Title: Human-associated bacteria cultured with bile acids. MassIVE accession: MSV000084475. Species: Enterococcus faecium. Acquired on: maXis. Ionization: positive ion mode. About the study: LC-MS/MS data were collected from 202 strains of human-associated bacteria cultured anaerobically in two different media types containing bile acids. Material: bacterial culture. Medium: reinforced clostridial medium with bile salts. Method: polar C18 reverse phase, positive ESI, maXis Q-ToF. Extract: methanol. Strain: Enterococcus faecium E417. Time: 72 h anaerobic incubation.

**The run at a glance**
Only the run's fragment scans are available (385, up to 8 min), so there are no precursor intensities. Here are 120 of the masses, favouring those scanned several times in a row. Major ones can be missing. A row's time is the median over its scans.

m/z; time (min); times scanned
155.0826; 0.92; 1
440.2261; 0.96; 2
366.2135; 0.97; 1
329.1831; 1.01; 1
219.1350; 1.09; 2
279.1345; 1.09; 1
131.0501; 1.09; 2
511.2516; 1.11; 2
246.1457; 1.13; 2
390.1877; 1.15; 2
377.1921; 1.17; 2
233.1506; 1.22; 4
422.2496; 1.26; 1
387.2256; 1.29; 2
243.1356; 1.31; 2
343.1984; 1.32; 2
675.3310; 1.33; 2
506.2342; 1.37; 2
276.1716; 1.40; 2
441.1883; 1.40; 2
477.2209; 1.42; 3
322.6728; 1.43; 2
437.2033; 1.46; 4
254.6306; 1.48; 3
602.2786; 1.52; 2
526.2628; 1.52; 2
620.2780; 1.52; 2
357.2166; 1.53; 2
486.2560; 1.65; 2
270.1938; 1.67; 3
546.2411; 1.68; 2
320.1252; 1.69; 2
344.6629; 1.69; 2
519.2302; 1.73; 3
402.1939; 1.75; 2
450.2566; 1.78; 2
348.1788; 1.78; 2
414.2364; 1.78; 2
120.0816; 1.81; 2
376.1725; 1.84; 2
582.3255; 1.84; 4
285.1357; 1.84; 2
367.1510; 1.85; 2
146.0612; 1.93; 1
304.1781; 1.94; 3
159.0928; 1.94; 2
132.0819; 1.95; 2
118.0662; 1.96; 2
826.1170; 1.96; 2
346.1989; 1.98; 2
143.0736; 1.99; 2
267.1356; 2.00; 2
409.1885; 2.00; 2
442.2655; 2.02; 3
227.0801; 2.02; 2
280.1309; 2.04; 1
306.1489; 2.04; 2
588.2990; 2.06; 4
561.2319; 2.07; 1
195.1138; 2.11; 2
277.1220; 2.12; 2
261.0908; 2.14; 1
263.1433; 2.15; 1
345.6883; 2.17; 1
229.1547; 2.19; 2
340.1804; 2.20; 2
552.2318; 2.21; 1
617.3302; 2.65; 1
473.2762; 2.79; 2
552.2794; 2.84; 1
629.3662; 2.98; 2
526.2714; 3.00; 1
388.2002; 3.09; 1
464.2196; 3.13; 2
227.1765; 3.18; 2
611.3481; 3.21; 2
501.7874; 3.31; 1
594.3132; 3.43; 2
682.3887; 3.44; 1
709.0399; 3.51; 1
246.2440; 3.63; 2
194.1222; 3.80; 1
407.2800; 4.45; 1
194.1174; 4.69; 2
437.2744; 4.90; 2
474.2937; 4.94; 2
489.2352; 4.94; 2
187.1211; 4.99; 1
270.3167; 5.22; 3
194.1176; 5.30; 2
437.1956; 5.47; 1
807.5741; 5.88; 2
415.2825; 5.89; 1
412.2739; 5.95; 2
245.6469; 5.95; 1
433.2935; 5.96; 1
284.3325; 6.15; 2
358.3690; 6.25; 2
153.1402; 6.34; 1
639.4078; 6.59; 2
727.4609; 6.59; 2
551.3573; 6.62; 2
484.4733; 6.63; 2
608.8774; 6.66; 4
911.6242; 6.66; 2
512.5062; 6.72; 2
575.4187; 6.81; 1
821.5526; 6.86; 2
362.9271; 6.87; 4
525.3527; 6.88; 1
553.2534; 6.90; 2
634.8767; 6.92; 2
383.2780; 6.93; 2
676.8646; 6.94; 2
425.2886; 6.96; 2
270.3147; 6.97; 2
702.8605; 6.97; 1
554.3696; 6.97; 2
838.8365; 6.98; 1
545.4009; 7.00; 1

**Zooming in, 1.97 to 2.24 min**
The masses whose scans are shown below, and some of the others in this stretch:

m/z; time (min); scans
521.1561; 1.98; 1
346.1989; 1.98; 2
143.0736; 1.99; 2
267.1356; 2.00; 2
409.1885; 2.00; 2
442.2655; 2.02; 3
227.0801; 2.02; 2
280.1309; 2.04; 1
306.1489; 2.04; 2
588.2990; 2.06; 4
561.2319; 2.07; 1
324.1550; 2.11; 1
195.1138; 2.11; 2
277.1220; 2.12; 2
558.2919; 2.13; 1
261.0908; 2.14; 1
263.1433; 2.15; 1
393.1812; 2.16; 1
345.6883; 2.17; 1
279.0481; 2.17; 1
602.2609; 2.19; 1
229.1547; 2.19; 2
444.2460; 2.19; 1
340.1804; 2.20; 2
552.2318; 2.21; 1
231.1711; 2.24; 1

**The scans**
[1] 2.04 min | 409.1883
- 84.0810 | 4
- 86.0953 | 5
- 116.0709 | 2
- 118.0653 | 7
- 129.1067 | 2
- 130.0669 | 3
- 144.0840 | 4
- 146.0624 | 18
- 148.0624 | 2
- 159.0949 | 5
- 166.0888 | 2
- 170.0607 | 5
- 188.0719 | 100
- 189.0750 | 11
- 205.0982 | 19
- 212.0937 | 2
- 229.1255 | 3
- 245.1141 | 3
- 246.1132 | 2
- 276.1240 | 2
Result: Ion formula C22H25N4O4+; adduct and structure open. A better scan would help confirm this.

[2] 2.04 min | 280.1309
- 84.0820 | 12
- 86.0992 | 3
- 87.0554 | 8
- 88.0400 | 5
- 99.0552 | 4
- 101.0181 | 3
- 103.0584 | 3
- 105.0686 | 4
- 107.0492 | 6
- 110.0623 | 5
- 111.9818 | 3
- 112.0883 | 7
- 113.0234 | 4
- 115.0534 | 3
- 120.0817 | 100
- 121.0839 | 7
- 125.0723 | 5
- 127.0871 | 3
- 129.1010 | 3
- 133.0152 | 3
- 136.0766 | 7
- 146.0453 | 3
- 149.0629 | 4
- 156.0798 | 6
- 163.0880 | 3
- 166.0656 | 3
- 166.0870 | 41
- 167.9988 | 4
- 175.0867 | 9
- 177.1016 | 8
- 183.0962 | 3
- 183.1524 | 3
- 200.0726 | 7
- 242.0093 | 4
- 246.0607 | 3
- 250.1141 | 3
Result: C13H18N3O4+; most likely C13H17N3O4 as [M+H]+. No structure assigned. A better scan would help confirm this.
Assigned peaks:
87.0554 C3H7N2O+
88.0400 C3H6NO2+
107.0492 C7H7O+
120.0817 C8H10N+
136.0766 C8H10NO+
156.0798 C11H10N+
166.0870 C9H12NO2+
175.0867 C10H11N2O+
177.1016 C10H13N2O+
Possible structures for C13H17N3O4 [M+H]+ (probability):
Gly-Gly-Phe, NCC(=O)NCC(=O)NC(Cc1ccccc1)C(=O)O (0.13)
NNC(=O)CCC(=O)NC(Cc1ccccc1)C(=O)O (in silico) (0.03)
something else (0.84)

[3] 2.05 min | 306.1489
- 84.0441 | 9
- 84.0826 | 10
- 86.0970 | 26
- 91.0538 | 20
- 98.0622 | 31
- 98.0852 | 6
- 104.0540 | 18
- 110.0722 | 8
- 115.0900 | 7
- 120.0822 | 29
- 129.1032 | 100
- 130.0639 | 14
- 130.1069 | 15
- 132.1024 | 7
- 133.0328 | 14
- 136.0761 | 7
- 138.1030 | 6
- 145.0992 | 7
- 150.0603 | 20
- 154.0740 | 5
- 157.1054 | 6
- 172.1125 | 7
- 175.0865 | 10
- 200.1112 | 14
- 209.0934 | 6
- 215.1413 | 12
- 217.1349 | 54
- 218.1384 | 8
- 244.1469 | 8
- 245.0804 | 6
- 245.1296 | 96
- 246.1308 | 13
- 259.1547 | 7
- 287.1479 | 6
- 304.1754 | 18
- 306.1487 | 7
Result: Ion formula probably C12H24N3O4S+. A better scan would help confirm this.

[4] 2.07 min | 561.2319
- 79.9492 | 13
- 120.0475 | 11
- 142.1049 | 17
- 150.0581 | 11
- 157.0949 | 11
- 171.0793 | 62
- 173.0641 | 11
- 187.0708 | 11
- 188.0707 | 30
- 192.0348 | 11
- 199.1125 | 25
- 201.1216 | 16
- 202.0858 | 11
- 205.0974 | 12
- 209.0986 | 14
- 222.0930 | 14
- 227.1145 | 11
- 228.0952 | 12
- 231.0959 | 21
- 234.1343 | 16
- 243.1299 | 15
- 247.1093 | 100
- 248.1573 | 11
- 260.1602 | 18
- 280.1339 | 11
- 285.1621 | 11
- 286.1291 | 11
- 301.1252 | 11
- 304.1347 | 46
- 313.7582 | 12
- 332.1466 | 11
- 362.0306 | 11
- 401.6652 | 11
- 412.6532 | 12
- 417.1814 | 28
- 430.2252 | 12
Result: [M+NH4]+ of C23H34N3O10P; a weak lead is phosphoramidon, CC(C)CC(NP(=O)(O)OC1OC(C)C(O)C(O)C1O)C(=O)NC(Cc1c[nH]c2ccccc12)C(=O)O or something close to it. A better scan would help confirm this.
Assigned peaks:
187.0708 C7H11N2O4+
188.0707 C11H10NO2+
199.1125 C14H15O+
202.0858 C12H12NO2+
205.0974 C11H13N2O2+
234.1343 C10H20NO5+
260.1602 C11H22N3O4+
280.1339 C18H18NO2+
286.1291 C13H20NO6+
417.1814 C21H28N3O4P+•

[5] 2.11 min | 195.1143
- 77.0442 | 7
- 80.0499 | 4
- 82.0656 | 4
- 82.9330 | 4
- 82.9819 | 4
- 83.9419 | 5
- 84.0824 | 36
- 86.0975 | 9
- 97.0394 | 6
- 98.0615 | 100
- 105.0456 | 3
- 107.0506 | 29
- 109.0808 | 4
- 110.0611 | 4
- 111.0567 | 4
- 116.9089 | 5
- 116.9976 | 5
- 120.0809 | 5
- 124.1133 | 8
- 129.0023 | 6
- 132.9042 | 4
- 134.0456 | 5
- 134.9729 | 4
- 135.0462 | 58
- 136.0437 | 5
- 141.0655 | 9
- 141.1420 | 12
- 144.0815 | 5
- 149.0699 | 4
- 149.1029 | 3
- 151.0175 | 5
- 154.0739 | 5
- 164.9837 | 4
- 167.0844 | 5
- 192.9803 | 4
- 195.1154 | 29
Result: The ion at 98.0615 would be the monomer if this is a proton-bound dimer. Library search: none. No confident formula. Small ions: 141.0655 C6H9N2O2+, 97.0394 C4H5N2O+.

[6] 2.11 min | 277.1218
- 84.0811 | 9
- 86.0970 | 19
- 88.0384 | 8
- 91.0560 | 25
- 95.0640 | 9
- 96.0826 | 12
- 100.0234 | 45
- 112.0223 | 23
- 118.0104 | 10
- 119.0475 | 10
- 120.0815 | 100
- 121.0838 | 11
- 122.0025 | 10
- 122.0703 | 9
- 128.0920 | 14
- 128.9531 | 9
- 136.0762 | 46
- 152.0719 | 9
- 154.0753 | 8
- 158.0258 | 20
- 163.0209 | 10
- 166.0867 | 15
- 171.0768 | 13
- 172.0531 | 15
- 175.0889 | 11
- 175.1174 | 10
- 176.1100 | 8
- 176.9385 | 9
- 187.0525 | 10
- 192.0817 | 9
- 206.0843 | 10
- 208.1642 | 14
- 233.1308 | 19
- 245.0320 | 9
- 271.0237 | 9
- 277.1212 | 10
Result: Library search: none. No confident formula. Losses from the precursor: CO2 to 233.1308. Small ions: 120.0815 C8H10N+, 88.0384 C3H6NO2+, 86.0970 C5H12N+, 84.0811 C5H10N+. Commonly read as 120.0815 (phenylalanine immonium), 86.0970 (leucine or isoleucine immonium), though other structures fit.

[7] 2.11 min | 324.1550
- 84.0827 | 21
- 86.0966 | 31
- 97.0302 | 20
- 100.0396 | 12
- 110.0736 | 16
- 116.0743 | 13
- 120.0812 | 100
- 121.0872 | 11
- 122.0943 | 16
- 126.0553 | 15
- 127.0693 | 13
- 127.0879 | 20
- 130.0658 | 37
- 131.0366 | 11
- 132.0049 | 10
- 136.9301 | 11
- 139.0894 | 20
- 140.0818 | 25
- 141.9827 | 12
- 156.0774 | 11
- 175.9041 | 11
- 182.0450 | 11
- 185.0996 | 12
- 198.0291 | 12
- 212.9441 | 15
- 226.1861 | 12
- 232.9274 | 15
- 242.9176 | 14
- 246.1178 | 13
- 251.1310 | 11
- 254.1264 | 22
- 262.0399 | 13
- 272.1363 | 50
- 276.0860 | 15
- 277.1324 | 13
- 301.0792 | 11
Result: Ion formula probably C18H23NNaO3+. A better scan would help confirm this.

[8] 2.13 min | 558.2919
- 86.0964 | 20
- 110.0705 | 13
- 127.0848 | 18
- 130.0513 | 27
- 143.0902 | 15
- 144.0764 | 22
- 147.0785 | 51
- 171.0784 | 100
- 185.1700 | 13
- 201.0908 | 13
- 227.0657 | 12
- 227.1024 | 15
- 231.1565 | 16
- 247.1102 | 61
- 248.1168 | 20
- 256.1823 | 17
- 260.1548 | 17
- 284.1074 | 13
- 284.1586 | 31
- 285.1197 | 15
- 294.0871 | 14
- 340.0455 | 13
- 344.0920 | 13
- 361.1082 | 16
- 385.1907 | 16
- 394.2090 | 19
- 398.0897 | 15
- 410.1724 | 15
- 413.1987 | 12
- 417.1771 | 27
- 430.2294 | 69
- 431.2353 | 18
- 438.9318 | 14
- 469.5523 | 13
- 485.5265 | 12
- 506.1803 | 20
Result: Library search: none. No confident formula. Small ions: 144.0764 C5H10N3O2+, 110.0705 C5H8N3+, 86.0964 C5H12N+. Commonly read as 86.0964 (leucine or isoleucine immonium), though other structures fit.

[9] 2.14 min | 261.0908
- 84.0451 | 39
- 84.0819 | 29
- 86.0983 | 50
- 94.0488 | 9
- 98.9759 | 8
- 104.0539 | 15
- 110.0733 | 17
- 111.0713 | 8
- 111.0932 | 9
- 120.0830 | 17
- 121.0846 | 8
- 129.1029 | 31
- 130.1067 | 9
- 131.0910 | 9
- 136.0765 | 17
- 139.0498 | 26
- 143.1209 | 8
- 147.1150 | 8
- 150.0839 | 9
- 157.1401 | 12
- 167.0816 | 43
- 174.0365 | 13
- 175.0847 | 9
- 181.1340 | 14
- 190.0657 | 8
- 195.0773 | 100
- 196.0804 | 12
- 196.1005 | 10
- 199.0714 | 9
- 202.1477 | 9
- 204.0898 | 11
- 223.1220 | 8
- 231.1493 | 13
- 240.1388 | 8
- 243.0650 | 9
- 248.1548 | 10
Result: [M+H]+ of C10H16N2O4S; a weak lead is PyroGlu-Met, CSCCC(NC(=O)C1CCC(=O)N1)C(=O)O or something close to it. A better scan would help confirm this.
Assigned peaks:
84.0451 C4H6NO+
129.1029 C6H13N2O+
136.0765 C8H10NO+
139.0498 C6H7N2O2+
167.0816 C8H11N2O2+ (loss of C2H6O2S)
181.1340 C10H17N2O+ (loss of SO3)
195.0773 C9H11N2O3+
199.0714 C8H11N2O4+ (loss of C2H6S)
Possible structures for C10H16N2O4S [M+H]+ (probability):
PyroGlu-Met, CSCCC(NC(=O)C1CCC(=O)N1)C(=O)O (0.11)
something else (0.89)

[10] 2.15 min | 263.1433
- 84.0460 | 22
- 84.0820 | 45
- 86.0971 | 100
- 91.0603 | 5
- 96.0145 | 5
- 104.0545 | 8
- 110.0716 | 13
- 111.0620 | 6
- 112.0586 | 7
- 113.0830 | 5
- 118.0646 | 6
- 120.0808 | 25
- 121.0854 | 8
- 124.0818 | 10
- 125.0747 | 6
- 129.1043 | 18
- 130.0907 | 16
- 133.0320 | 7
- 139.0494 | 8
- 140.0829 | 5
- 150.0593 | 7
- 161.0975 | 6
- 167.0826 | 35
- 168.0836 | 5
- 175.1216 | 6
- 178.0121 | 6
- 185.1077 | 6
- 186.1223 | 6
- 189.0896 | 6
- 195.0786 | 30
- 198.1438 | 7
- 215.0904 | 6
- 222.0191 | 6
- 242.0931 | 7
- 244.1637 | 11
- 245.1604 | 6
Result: Ion formula probably C11H23N2O3S+. Class: Carboxylic acids and derivatives.
Assigned peaks:
86.0971 C5H12N+
118.0646 C8H8N+
120.0808 C8H10N+
133.0320 C5H9O2S+
139.0494 C6H7N2O2+
150.0593 C5H12NO2S+
195.0786 C6H15N2O3S+ (loss of C5H8)

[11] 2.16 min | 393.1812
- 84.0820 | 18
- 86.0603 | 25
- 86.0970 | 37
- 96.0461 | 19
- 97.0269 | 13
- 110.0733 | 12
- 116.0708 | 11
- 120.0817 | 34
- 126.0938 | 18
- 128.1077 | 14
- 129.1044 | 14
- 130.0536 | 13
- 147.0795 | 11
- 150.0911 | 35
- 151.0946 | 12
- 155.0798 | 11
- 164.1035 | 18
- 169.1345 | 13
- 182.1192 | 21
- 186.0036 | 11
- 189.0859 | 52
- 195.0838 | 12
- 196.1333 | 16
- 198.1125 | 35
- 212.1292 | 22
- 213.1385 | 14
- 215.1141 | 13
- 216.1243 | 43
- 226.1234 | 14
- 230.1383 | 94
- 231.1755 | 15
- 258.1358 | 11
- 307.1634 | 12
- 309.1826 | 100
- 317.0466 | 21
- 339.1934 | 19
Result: Ion formula probably C21H26N2NaO4+. A better scan would help confirm this.
Assigned peaks:
86.0603 C4H8NO+
86.0970 C5H12N+
97.0269 C3H6NaO2+
116.0708 C5H10NO2+
120.0817 C8H10N+
128.1077 C7H14NO+
147.0795 C10H11O+
150.0911 C9H12NO+
155.0798 C5H12N2NaO2+
169.1345 C9H17N2O+
189.0859 C7H13N2O4+
196.1333 C11H18NO2+
198.1125 C10H16NO3+
212.1292 C11H18NO3+
213.1385 C14H17N2+
216.1243 C11H17N2NaO+•
226.1234 C15H16NO+
230.1383 C11H20NO4+
231.1755 C16H23O+
258.1358 C15H18N2O2+•
Possible structures for C21H26N2O4 [M+Na]+ (probability):
Samidorphan, NC(=O)c1ccc2c(c1O)C13CCN(CC4CC4)C(C2)C1(O)CCC(=O)C3 (0.22)
something else (0.78)

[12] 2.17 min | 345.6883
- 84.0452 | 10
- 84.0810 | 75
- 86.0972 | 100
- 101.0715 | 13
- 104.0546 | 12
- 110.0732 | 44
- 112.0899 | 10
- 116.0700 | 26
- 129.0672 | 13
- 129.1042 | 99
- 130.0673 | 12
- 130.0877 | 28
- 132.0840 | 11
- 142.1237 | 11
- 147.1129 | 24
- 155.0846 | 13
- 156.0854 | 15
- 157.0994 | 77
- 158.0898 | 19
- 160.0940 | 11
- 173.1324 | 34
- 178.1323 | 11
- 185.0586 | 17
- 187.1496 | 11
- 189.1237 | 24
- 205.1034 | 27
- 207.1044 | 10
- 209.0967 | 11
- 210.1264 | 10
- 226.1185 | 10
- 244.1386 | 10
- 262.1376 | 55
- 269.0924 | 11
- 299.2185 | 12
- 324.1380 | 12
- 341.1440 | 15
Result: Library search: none. No confident formula. Small ions: 116.0700 C5H10NO2+, 101.0715 C4H9N2O+, 86.0972 C5H12N+, 84.0810 C5H10N+, 84.0452 C4H6NO+. Commonly read as 86.0972 (leucine or isoleucine immonium), 84.0810 (lysine or pipecolate immonium), though other structures fit.

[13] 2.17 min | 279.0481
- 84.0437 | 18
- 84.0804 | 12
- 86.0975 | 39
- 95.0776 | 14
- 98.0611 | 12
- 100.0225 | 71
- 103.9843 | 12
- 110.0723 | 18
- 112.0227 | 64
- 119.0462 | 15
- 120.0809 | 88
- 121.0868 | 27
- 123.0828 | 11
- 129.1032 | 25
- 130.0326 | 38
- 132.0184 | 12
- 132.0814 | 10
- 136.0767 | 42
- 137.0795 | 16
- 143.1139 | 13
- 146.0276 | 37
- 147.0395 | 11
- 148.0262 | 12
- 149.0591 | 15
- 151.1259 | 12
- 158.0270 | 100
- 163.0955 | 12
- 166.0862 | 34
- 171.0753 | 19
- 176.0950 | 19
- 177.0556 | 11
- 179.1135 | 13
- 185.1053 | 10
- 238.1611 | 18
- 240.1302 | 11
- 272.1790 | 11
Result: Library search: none. No confident formula. Small ions: 84.0437 C4H6NO+. Commonly read as 84.0437 (glutamate or glutamine fragment), though other structures fit.

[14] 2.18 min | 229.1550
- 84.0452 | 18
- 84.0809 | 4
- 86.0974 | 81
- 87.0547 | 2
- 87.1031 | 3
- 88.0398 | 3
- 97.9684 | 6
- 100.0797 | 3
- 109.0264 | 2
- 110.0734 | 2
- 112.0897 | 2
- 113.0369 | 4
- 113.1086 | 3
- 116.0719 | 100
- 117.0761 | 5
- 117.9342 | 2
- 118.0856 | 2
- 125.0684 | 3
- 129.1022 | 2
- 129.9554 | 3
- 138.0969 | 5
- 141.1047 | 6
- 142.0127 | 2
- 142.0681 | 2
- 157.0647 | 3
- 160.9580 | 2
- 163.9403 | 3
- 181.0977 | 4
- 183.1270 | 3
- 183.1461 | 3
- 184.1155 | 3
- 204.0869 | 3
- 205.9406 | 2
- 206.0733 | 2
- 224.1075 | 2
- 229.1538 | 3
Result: Ion formula C11H21N2O3+; adduct and structure open. A better scan would help confirm this.

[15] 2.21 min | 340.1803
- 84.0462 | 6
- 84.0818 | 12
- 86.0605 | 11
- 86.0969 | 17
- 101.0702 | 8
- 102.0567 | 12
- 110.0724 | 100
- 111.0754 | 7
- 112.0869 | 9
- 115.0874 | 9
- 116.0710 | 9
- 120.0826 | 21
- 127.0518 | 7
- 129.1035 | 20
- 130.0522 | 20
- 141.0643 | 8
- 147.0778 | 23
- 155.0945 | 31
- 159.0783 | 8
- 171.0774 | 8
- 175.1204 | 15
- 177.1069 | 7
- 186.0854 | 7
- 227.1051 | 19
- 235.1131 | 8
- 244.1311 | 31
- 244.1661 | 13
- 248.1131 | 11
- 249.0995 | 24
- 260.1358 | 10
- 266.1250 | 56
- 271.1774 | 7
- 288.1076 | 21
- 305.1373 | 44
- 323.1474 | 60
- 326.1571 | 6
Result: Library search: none. No confident formula. Small ions: 116.0710 C5H10NO2+, 115.0874 C5H11N2O+, 101.0702 C4H9N2O+, 86.0969 C5H12N+, 86.0605 C4H8NO+. Commonly read as 86.0969 (leucine or isoleucine immonium), though other structures fit.

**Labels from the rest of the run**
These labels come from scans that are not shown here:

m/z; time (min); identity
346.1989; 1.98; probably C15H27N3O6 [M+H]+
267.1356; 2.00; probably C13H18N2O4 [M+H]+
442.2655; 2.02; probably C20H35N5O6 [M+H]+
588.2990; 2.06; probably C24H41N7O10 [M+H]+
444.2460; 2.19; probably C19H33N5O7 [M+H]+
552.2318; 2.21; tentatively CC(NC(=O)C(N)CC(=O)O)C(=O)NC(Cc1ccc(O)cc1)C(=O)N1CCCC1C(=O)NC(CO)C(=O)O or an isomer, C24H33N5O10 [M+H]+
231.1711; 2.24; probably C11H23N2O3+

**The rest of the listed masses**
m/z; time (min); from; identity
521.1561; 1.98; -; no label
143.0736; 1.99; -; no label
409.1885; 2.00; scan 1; probably C22H25N4O4+
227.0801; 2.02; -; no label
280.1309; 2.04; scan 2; probably C13H17N3O4 [M+H]+
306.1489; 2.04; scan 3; tentatively C12H24N3O4S+
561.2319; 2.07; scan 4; tentatively phosphoramidon or an isomer, C23H34N3O10P [M+NH4]+
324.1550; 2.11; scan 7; tentatively C18H23NNaO3+
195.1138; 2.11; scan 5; no label
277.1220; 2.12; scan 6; no label
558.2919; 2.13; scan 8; no label
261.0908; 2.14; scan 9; tentatively PyroGlu-Met or an isomer, C10H16N2O4S [M+H]+
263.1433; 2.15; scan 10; tentatively C11H23N2O3S+
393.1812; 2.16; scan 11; tentatively C21H26N2NaO4+
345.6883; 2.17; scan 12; no label
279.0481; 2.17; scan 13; no label
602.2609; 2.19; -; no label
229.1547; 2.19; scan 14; probably C11H21N2O3+
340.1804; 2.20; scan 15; no label